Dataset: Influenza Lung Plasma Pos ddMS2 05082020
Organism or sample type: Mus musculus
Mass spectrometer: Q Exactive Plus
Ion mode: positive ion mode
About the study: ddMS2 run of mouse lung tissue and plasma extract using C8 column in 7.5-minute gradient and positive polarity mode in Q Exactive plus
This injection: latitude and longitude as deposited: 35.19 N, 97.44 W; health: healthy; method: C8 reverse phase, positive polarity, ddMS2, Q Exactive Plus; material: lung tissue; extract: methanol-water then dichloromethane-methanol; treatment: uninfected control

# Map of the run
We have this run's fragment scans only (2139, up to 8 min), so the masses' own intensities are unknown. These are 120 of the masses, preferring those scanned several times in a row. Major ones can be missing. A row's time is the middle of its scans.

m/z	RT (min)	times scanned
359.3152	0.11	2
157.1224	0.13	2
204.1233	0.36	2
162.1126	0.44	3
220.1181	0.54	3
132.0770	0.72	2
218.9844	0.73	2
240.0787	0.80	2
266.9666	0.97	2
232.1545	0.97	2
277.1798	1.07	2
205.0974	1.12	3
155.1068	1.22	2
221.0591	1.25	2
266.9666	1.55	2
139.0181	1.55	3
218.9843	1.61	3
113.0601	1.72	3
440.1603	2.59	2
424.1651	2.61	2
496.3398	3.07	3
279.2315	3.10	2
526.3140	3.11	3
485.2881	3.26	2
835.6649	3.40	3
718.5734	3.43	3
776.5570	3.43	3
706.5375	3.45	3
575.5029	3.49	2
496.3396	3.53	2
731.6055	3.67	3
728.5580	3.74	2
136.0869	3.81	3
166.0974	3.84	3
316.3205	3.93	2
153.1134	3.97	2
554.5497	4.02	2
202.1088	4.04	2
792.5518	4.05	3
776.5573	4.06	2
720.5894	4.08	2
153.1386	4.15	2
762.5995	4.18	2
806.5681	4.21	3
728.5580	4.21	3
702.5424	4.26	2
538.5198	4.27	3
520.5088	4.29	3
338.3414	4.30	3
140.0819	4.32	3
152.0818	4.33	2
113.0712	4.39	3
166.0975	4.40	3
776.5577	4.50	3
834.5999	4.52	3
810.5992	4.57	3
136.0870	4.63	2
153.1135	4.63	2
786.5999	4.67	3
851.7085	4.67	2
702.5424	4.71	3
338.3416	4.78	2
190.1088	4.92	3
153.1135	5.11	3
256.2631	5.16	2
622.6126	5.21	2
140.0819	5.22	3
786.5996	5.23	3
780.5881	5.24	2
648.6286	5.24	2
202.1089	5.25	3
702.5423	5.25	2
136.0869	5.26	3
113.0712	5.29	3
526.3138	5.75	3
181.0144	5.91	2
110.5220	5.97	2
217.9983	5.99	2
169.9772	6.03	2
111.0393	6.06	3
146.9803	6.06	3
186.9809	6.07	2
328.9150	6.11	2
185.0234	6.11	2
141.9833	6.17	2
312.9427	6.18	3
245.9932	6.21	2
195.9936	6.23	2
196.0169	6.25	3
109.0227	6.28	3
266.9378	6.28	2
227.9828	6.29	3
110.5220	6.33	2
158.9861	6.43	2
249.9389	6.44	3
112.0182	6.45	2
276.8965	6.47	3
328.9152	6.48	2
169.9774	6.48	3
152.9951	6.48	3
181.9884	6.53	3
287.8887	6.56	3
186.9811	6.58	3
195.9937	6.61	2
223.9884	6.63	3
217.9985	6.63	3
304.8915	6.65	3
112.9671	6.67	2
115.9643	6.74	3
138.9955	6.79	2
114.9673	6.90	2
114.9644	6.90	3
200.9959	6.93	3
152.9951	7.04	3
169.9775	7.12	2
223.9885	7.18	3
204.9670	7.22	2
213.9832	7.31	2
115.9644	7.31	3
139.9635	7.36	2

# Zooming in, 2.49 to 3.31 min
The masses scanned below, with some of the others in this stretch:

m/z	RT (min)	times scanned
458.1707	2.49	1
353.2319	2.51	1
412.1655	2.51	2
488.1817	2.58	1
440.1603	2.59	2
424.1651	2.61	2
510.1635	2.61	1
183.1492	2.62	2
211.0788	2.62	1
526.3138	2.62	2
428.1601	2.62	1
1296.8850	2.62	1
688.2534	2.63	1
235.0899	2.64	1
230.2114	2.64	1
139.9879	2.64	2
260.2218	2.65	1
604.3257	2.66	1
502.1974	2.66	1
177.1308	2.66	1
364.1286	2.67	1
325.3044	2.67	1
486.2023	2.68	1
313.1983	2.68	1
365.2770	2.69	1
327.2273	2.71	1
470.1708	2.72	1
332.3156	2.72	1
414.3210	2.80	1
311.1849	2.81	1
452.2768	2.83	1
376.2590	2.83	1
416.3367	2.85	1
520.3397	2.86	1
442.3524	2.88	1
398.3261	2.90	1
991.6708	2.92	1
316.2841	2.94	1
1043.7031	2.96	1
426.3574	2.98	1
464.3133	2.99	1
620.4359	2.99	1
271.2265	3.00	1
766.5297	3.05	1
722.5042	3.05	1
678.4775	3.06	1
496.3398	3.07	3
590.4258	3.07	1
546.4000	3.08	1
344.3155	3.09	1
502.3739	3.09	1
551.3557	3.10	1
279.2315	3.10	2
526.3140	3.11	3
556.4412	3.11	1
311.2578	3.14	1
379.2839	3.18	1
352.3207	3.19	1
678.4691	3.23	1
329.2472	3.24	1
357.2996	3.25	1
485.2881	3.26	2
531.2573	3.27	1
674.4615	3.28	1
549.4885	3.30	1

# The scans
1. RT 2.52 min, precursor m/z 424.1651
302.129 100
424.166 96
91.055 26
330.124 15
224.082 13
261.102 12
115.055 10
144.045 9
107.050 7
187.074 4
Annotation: Ion formula C26H22N3O3+; adduct and structure open.

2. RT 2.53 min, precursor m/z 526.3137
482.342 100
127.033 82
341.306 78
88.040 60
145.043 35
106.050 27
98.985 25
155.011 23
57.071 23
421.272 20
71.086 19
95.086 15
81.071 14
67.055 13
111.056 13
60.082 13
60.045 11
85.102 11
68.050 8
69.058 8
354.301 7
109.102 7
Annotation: Ion formula C24H49NO9P+; adduct and structure open. Class: Glycerophospholipids.
Peaks: 57.071 = C4H9+; 60.045 = C2H6NO+; 60.082 = C3H10N+; 67.055 = C5H7+; 68.050 = C4H6N+; 71.086 = C5H11+; 81.071 = C6H9+; 85.102 = C6H13+; 88.040 = C3H6NO2+; 95.086 = C7H11+; 98.985 = H4O4P+; 106.050 = C3H8NO3+; 109.102 = C8H13+; 155.011 = C3H8O5P+; 341.306 = C21H41O3+; 354.301 = C21H40NO3+

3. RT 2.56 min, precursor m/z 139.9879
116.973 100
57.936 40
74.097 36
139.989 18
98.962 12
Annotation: Reads as inorganic or metal-containing ion.

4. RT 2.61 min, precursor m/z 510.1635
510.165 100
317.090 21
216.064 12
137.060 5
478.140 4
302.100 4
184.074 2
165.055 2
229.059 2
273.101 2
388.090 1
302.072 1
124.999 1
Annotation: C27H25N3NaO6+; most likely C27H25N3O6 as [M+Na]+. No structure assigned.
Peaks: 124.999 = C4HN2O3+; 137.060 = C8H9O2+; 165.055 = C9H9O3+; 216.064 = C10H11NNaO3+; 273.101 = C16H14N2NaO+; 302.100 = C14H17NNaO5+; 317.090 = C17H14N2NaO3+; 478.140 = C26H21N3NaO5+; 510.165 = precursor

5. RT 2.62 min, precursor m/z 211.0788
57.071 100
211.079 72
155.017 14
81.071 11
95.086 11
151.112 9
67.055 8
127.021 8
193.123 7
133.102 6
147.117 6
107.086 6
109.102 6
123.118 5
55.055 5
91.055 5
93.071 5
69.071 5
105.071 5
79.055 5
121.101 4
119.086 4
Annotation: Ion formula probably C11H15O2S+.
Peaks: 55.055 = C4H7+; 57.071 = C4H9+; 67.055 = C5H7+; 69.071 = C5H9+; 79.055 = C6H7+; 81.071 = C6H9+; 91.055 = C7H7+; 93.071 = C7H9+; 95.086 = C7H11+; 105.071 = C8H9+; 107.086 = C8H11+; 109.102 = C8H13+; 119.086 = C9H11+; 121.101 = C9H13+; 123.118 = C9H15+; 127.021 = C6H7OS+; 133.102 = C10H13+; 147.117 = C11H15+; 151.112 = C10H15O+; 155.017 = C7H7O2S+; 211.079 = precursor

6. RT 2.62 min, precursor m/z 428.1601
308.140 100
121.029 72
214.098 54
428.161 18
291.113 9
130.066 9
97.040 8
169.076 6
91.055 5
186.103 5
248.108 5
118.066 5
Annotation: C25H22N3O4+; most likely C25H21N3O4 as [M+H]+. No structure assigned.
Peaks: 91.055 = C7H7+; 97.040 = C4H5N2O+; 118.066 = C8H8N+; 121.029 = C7H5O2+; 130.066 = C9H8N+; 169.076 = C11H9N2+; 186.103 = C11H12N3+; 214.098 = C12H12N3O+; 248.108 = C17H14NO+; 291.113 = C18H15N2O2+; 308.140 = C18H18N3O2+; 428.161 = precursor

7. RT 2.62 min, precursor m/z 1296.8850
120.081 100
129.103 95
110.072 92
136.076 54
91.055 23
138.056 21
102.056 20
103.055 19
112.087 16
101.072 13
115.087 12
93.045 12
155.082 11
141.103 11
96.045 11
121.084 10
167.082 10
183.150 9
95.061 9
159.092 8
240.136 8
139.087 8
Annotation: Low-mass fragments fit 159.092 C10H11N2+, 138.056 C7H8NO2+, 136.076 C8H10NO+, 120.081 C8H10N+, 115.087 C5H11N2O+, 112.087 C5H10N3+, 110.072 C5H8N3+, 103.055 C8H7+, 102.056 C4H8NO2+, 101.072 C4H9N2O+, 96.045 C5H6NO+, 95.061 C5H7N2+, 93.045 C5H5N2+, 91.055 C7H7+. Often a marker: 136.076 (tyrosine immonium), 120.081 (phenylalanine immonium), 110.072 (histidine immonium); isomers are possible.

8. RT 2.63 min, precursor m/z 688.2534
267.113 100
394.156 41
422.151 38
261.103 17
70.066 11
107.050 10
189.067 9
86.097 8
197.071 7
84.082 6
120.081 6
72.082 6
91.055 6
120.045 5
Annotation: Formula candidates: C33H42N3O11S+, score 0.11. Low-mass fragments fit 120.081 C8H10N+, 107.050 C7H7O+, 91.055 C7H7+, 86.097 C5H12N+, 84.082 C5H10N+, 72.082 C4H10N+, 70.066 C4H8N+.

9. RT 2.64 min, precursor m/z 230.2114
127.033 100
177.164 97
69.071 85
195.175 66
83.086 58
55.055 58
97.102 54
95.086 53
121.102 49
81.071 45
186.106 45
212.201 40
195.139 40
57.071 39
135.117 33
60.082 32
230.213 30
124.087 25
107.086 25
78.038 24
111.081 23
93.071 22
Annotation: C13H28NO2+; most likely C13H27NO2 as [M+H]+. No structure assigned. Class: Fatty Acyls.
Peaks: 55.055 = C4H7+; 57.071 = C4H9+; 60.082 = C3H10N+; 69.071 = C5H9+; 81.071 = C6H9+; 83.086 = C6H11+; 93.071 = C7H9+; 95.086 = C7H11+; 97.102 = C7H13+; 107.086 = C8H11+; 111.081 = C7H11O+; 121.102 = C9H13+; 135.117 = C10H15+; 177.164 = C13H21+; 195.175 = C13H23O+; 212.201 = C13H26NO+; 230.213 = precursor
Structure candidates for C13H27NO2 [M+H]+, most likely first: NC(=O)CCCCCCCCCCCCO (in silico): 0.07; 13-amino-tridecanoic acid, NCCCCCCCCCCCCC(=O)O: 0.05; 12-aminotridecanoic acid, CC(N)CCCCCCCCCCC(=O)O: 0.05; none of these: 0.83

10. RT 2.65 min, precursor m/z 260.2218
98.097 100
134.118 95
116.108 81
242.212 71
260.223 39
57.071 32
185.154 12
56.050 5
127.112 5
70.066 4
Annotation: Tentatively N,N-bis(2-hydroxypropyl)octanamide, CCCCCCCC(=O)N(CC(C)O)CC(C)O (C14H29NO3, [M+H]+). Class: Fatty Acyls.
Peaks: 56.050 = C3H6N+; 57.071 = C4H9+; 70.066 = C4H8N+; 98.097 = C6H12N+; 116.108 = C6H14NO+; 127.112 = C8H15O+; 134.118 = C6H16NO2+; 185.154 = C11H21O2+; 242.212 = C14H28NO2+; 260.223 = precursor
Structure candidates for C14H29NO3 [M+H]+, most likely first: N,N-bis(2-hydroxypropyl)octanamide, CCCCCCCC(=O)N(CC(C)O)CC(C)O: 0.66; none of these: 0.34

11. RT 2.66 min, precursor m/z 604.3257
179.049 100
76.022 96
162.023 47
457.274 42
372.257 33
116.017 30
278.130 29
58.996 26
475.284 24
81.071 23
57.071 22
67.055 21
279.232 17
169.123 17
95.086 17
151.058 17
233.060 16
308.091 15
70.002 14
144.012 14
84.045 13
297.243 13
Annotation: C28H50N3O9S+; most likely C28H49N3O9S as [M+H]+. No structure assigned. Class: Carboxylic acids and derivatives.
Peaks: 57.071 = C4H9+; 58.996 = C2H3S+; 67.055 = C5H7+; 76.022 = C2H6NS+; 81.071 = C6H9+; 84.045 = C4H6NO+; 95.086 = C7H11+; 116.017 = C4H6NOS+; 144.012 = C5H6NO2S+; 151.058 = C9H11S+; 162.023 = C5H8NO3S+; 169.123 = C10H17O2+; 179.049 = C5H11N2O3S+; 233.060 = C8H13N2O4S+; 278.130 = C17H16N3O+; 308.091 = C15H16O7+•; 372.257 = C23H34NO3+; 475.284 = C26H39N2O6+

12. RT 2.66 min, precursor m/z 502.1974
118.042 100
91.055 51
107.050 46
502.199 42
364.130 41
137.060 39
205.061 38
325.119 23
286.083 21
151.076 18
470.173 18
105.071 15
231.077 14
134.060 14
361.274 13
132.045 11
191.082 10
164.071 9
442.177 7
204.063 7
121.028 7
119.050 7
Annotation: Ion formula probably C28H28N3O6+.
Peaks: 91.055 = C7H7+; 105.071 = C8H9+; 107.050 = C7H7O+; 118.042 = C8H6O+•; 119.050 = C8H7O+; 121.028 = C7H5O2+; 132.045 = C8H6NO+; 134.060 = C8H8NO+; 137.060 = C8H9O2+; 151.076 = C9H11O2+; 164.071 = C9H10NO2+; 191.082 = C10H11N2O2+; 204.063 = C6H10N3O5+; 205.061 = C10H9N2O3+; 231.077 = C12H11N2O3+; 286.083 = C14H12N3O4+; 325.119 = C18H17N2O4+; 364.130 = C20H18N3O4+; 442.177 = C26H24N3O4+; 470.173 = C27H24N3O5+; 502.199 = precursor

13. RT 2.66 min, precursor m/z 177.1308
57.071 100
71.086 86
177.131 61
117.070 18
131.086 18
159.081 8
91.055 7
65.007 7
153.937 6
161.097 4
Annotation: C9H21OS+; most likely C9H20OS as [M+H]+. No structure assigned.
Peaks: 57.071 = C4H9+; 65.007 = CH5OS+; 71.086 = C5H11+; 177.131 = precursor

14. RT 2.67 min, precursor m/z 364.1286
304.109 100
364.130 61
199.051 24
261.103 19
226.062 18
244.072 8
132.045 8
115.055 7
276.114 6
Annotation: C20H18N3O4+; most likely C20H17N3O4 as [M+H]+. No structure assigned. This scan alone may not settle the call.
Peaks: 115.055 = C9H7+; 132.045 = C8H6NO+; 199.051 = C11H7N2O2+; 226.062 = C12H8N3O2+; 244.072 = C12H10N3O3+; 261.103 = C17H13N2O+; 276.114 = C17H14N3O+; 304.109 = C18H14N3O2+; 364.130 = precursor

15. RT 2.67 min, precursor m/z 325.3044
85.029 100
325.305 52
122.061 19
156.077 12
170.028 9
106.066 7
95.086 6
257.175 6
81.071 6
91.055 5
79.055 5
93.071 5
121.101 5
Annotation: Low-mass fragments fit 122.061 C7H8NO+, 106.066 C7H8N+, 95.086 C7H11+, 91.055 C7H7+, 85.029 C4H5O2+, 81.071 C6H9+, 79.055 C6H7+.

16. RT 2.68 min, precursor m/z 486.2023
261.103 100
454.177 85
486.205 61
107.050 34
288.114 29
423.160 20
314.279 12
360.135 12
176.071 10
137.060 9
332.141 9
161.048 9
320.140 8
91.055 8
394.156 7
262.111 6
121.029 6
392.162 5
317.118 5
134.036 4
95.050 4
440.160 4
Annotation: Ion formula probably C28H28N3O5+.
Peaks: 91.055 = C7H7+; 95.050 = C6H7O+; 107.050 = C7H7O+; 121.029 = C7H5O2+; 134.036 = C6H4N3O+; 137.060 = C8H9O2+; 176.071 = C10H10NO2+; 261.103 = C17H13N2O+; 288.114 = C18H14N3O+; 320.140 = C19H18N3O2+; 332.141 = C20H18N3O2+; 360.135 = C21H18N3O3+; 392.162 = C22H22N3O4+; 394.156 = C25H20N3O2+; 454.177 = C27H24N3O4+; 486.205 = precursor
Structure candidates for C28H27N3O5 [M+H]+, most likely first: COC(c1ccc(O)cc1)C1(OC)N=C2C(Cc3ccccc3)=NC(c3ccc(O)cc3)=CN2C1O (in silico): 0.14; none of these: 0.86

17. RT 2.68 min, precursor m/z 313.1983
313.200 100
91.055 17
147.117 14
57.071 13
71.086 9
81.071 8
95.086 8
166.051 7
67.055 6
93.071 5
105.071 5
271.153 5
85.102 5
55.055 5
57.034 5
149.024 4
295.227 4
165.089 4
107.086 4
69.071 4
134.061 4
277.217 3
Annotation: C15H30NaO5+; most likely C15H30O5 as [M+Na]+. No structure assigned. This ion alone may not settle the call.
Peaks: 55.055 = C4H7+; 57.034 = C3H5O+; 57.071 = C4H9+; 67.055 = C5H7+; 69.071 = C5H9+; 71.086 = C5H11+; 81.071 = C6H9+; 85.102 = C6H13+; 91.055 = C7H7+; 93.071 = C7H9+; 95.086 = C7H11+; 105.071 = C8H9+; 107.086 = C8H11+; 147.117 = C11H15+; 165.089 = C8H14NaO2+; 271.153 = C12H24NaO5+; 313.200 = precursor

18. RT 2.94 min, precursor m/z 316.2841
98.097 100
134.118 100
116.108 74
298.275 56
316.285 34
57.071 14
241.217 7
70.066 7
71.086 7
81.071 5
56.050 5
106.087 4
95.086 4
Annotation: Tentatively N,N-bis(2-hydroxypropyl)dodecanamide, CCCCCCCCCCCC(=O)N(CC(C)O)CC(C)O or a related isomer (C18H37NO3, [M+H]+).
Peaks: 56.050 = C3H6N+; 57.071 = C4H9+; 70.066 = C4H8N+; 71.086 = C5H11+; 81.071 = C6H9+; 95.086 = C7H11+; 98.097 = C6H12N+; 106.087 = C4H12NO2+; 116.108 = C6H14NO+; 134.118 = C6H16NO2+; 241.217 = C15H29O2+; 298.275 = C18H36NO2+; 316.285 = precursor

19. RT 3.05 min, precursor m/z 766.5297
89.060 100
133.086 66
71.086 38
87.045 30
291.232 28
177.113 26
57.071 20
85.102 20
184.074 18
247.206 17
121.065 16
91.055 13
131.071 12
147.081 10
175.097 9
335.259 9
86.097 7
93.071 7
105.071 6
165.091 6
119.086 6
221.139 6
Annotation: Tentatively CCCCCCCCCc1ccc(OCCOCCOCCOCCOCCOCCOCCOCCOCCOCCOCCOCCO)cc1 or a related isomer (C39H72O13, [M+NH4]+).
Peaks: 57.071 = C4H9+; 71.086 = C5H11+; 85.102 = C6H13+; 87.045 = C4H7O2+; 89.060 = C4H9O2+; 91.055 = C7H7+; 93.071 = C7H9+; 105.071 = C8H9+; 119.086 = C9H11+; 121.065 = C8H9O+; 131.071 = C6H11O3+; 133.086 = C6H13O3+; 147.081 = C10H11O+; 165.091 = C10H13O2+; 175.097 = C8H15O4+; 177.113 = C8H17O4+; 291.232 = C19H31O2+; 335.259 = C21H35O3+
Structure candidates for C39H72O13 [M+NH4]+, most likely first: CCCCCCCCCc1ccc(OCCOCCOCCOCCOCCOCCOCCOCCOCCOCCOCCOCCO)cc1: 0.33; CCCCCCC(C)(C)c1ccc(OCCOCCOCCOCCOCCOCCOCCOCCOCCOCCOCCOCCO)cc1: 0.04; none of these: 0.63

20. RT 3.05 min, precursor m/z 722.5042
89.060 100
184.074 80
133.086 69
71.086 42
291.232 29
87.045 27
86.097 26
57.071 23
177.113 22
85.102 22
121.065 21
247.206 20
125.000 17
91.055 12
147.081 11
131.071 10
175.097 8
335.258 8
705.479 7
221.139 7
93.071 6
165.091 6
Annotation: Low-mass fragments fit 93.071 C7H9+, 91.055 C7H7+, 89.060 C4H9O2+, 87.045 C4H7O2+, 86.097 C5H12N+, 85.102 C6H13+, 71.086 C5H11+, 57.071 C4H9+. Often a marker: 89.060 (polyethylene glycol unit); isomers are possible.

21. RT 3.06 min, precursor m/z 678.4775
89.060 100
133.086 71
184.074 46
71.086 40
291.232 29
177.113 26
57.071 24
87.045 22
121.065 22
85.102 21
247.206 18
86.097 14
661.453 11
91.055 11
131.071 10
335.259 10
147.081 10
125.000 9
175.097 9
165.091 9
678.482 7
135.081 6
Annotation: Low-mass fragments fit 91.055 C7H7+, 89.060 C4H9O2+, 87.045 C4H7O2+, 86.097 C5H12N+, 85.102 C6H13+, 71.086 C5H11+, 57.071 C4H9+. Often a marker: 89.060 (polyethylene glycol unit); isomers are possible.

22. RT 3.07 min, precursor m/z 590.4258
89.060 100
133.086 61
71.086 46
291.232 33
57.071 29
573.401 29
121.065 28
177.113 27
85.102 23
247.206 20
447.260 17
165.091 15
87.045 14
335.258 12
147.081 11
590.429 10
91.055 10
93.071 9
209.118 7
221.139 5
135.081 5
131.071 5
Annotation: Tentatively CCCCCCCCCc1ccc(OCCOCCOCCOCCOCCOCCOCCOCCO)cc1 or a related isomer (C31H56O9, [M+NH4]+). Class: Phenol ethers.
Peaks: 57.071 = C4H9+; 71.086 = C5H11+; 85.102 = C6H13+; 87.045 = C4H7O2+; 91.055 = C7H7+; 93.071 = C7H9+; 121.065 = C8H9O+; 131.071 = C6H11O3+; 135.081 = C9H11O+; 147.081 = C10H11O+; 165.091 = C10H13O2+; 209.118 = C12H17O3+; 247.206 = C17H27O+; 291.232 = C19H31O2+; 447.260 = C22H39O9+; 573.401 = C31H57O9+; 590.429 = precursor
Structure candidates for C31H56O9 [M+NH4]+, most likely first: CCCCCCCCCc1ccc(OCCOCCOCCOCCOCCOCCOCCOCCO)cc1: 0.30; CCCCCCC(C)(C)c1ccc(OCCOCCOCCOCCOCCOCCOCCOCCO)cc1: 0.20; none of these: 0.50

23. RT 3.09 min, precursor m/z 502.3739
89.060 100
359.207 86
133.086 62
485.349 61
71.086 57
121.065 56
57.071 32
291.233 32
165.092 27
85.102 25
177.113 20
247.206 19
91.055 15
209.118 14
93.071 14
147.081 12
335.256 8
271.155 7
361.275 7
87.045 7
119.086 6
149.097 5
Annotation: C27H52NO7+; most likely C27H48O7 as [M+NH4]+. No structure assigned. Class: Benzene and substituted derivatives.
Peaks: 57.071 = C4H9+; 71.086 = C5H11+; 85.102 = C6H13+; 87.045 = C4H7O2+; 91.055 = C7H7+; 93.071 = C7H9+; 119.086 = C9H11+; 121.065 = C8H9O+; 147.081 = C10H11O+; 149.097 = C10H13O+; 165.092 = C10H13O2+; 209.118 = C12H17O3+; 271.155 = C14H23O5+; 359.207 = C18H31O7+; 485.349 = C27H49O7+
Structure candidates for C27H48O7 [M+NH4]+, most likely first: CCCCCCC(C)(C)c1ccc(OCCOCCOCCOCCOCCOCCO)cc1: 0.21; CCCCCCCCCc1ccc(OCCOCCOCCOCCOCCOCCO)cc1: 0.14; none of these: 0.65

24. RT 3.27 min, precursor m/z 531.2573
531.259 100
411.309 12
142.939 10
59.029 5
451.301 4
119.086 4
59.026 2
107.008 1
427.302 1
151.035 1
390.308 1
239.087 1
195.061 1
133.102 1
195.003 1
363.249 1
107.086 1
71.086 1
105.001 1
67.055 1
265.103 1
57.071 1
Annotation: Low-mass fragments fit 133.102 C10H13+, 119.086 C9H11+, 107.086 C8H11+, 71.086 C5H11+.

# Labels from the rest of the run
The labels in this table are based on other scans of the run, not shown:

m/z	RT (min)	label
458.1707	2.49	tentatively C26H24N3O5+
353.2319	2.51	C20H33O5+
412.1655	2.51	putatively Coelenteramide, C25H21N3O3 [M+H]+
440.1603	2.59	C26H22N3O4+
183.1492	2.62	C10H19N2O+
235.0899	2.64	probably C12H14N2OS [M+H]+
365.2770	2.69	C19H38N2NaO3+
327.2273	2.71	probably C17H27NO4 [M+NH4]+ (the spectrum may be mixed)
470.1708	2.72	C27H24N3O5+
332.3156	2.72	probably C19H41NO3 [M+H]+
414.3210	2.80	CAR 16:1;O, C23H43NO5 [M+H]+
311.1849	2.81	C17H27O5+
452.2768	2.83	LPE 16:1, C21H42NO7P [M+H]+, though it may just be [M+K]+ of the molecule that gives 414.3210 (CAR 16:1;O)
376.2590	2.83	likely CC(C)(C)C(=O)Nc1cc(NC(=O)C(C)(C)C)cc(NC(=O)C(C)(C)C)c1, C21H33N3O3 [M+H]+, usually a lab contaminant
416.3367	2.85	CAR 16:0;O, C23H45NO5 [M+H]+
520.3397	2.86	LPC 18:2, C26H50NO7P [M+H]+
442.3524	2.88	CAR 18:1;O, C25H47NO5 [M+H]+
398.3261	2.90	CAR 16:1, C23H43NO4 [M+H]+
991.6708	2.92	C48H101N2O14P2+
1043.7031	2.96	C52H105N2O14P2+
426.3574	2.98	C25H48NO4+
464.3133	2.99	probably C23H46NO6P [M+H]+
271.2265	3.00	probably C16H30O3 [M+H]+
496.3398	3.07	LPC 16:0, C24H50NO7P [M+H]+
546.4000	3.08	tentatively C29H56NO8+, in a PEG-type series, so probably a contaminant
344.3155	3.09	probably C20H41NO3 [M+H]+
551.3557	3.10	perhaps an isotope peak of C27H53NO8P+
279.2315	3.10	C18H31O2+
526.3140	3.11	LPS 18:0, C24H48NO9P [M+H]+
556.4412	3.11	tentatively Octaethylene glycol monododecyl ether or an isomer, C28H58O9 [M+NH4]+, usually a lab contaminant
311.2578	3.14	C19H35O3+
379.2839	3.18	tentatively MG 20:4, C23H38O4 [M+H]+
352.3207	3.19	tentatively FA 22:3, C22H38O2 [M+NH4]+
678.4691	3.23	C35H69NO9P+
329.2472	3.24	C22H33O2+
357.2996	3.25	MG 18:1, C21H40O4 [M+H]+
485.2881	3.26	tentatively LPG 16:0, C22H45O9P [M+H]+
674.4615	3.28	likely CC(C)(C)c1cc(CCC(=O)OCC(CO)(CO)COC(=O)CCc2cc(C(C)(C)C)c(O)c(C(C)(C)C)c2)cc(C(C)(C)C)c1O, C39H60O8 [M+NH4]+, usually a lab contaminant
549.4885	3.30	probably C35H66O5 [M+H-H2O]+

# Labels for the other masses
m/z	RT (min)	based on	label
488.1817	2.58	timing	probably [M+H]+ of the molecule that gives 510.1635 (C27H25N3O6)
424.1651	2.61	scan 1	probably C26H22N3O3+
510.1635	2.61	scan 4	probably C27H25N3O6 [M+Na]+
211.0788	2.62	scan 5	tentatively C11H15O2S+
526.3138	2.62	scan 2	C24H49NO9P+
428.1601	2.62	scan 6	probably C25H21N3O4 [M+H]+
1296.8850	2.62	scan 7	no label
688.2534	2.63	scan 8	no label
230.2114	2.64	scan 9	probably C13H27NO2 [M+H]+
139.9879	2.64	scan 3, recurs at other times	probably an inorganic or metal-containing ion (perhaps background, or a peak's tail)
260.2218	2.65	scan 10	tentatively N,N-bis(2-hydroxypropyl)octanamide, C14H29NO3 [M+H]+, usually a lab contaminant
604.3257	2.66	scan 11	probably C28H49N3O9S [M+H]+
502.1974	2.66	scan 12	tentatively C28H28N3O6+
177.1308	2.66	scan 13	probably C9H20OS [M+H]+
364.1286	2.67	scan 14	probably C20H17N3O4 [M+H]+
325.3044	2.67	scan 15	no label
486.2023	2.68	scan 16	tentatively C28H28N3O5+
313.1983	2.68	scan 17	probably C15H30O5 [M+Na]+
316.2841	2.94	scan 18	tentatively N,N-bis(2-hydroxypropyl)dodecanamide or an isomer, C18H37NO3 [M+H]+, usually a lab contaminant
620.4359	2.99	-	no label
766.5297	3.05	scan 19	tentatively CCCCCCCCCc1ccc(OCCOCCOCCOCCOCCOCCOCCOCCOCCOCCOCCOCCO)cc1 or an isomer, C39H72O13 [M+NH4]+, usually a lab contaminant
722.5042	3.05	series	likely a PEG-type polymer or detergent, in a series 44.026 Da apart in neutral mass
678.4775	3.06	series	likely a PEG-type polymer or detergent, in a series 44.026 Da apart in neutral mass
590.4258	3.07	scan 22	tentatively CCCCCCCCCc1ccc(OCCOCCOCCOCCOCCOCCOCCOCCO)cc1 or an isomer, C31H56O9 [M+NH4]+, usually a lab contaminant
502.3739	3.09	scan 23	probably C27H48O7 [M+NH4]+, in a PEG-type series, so probably a contaminant
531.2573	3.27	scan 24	no label

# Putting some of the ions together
- At 2.61 min, 2 masses probably come from one molecule, C27H25N3O6: 510.1635 [M+Na]+ and 488.1817 [M+H]+.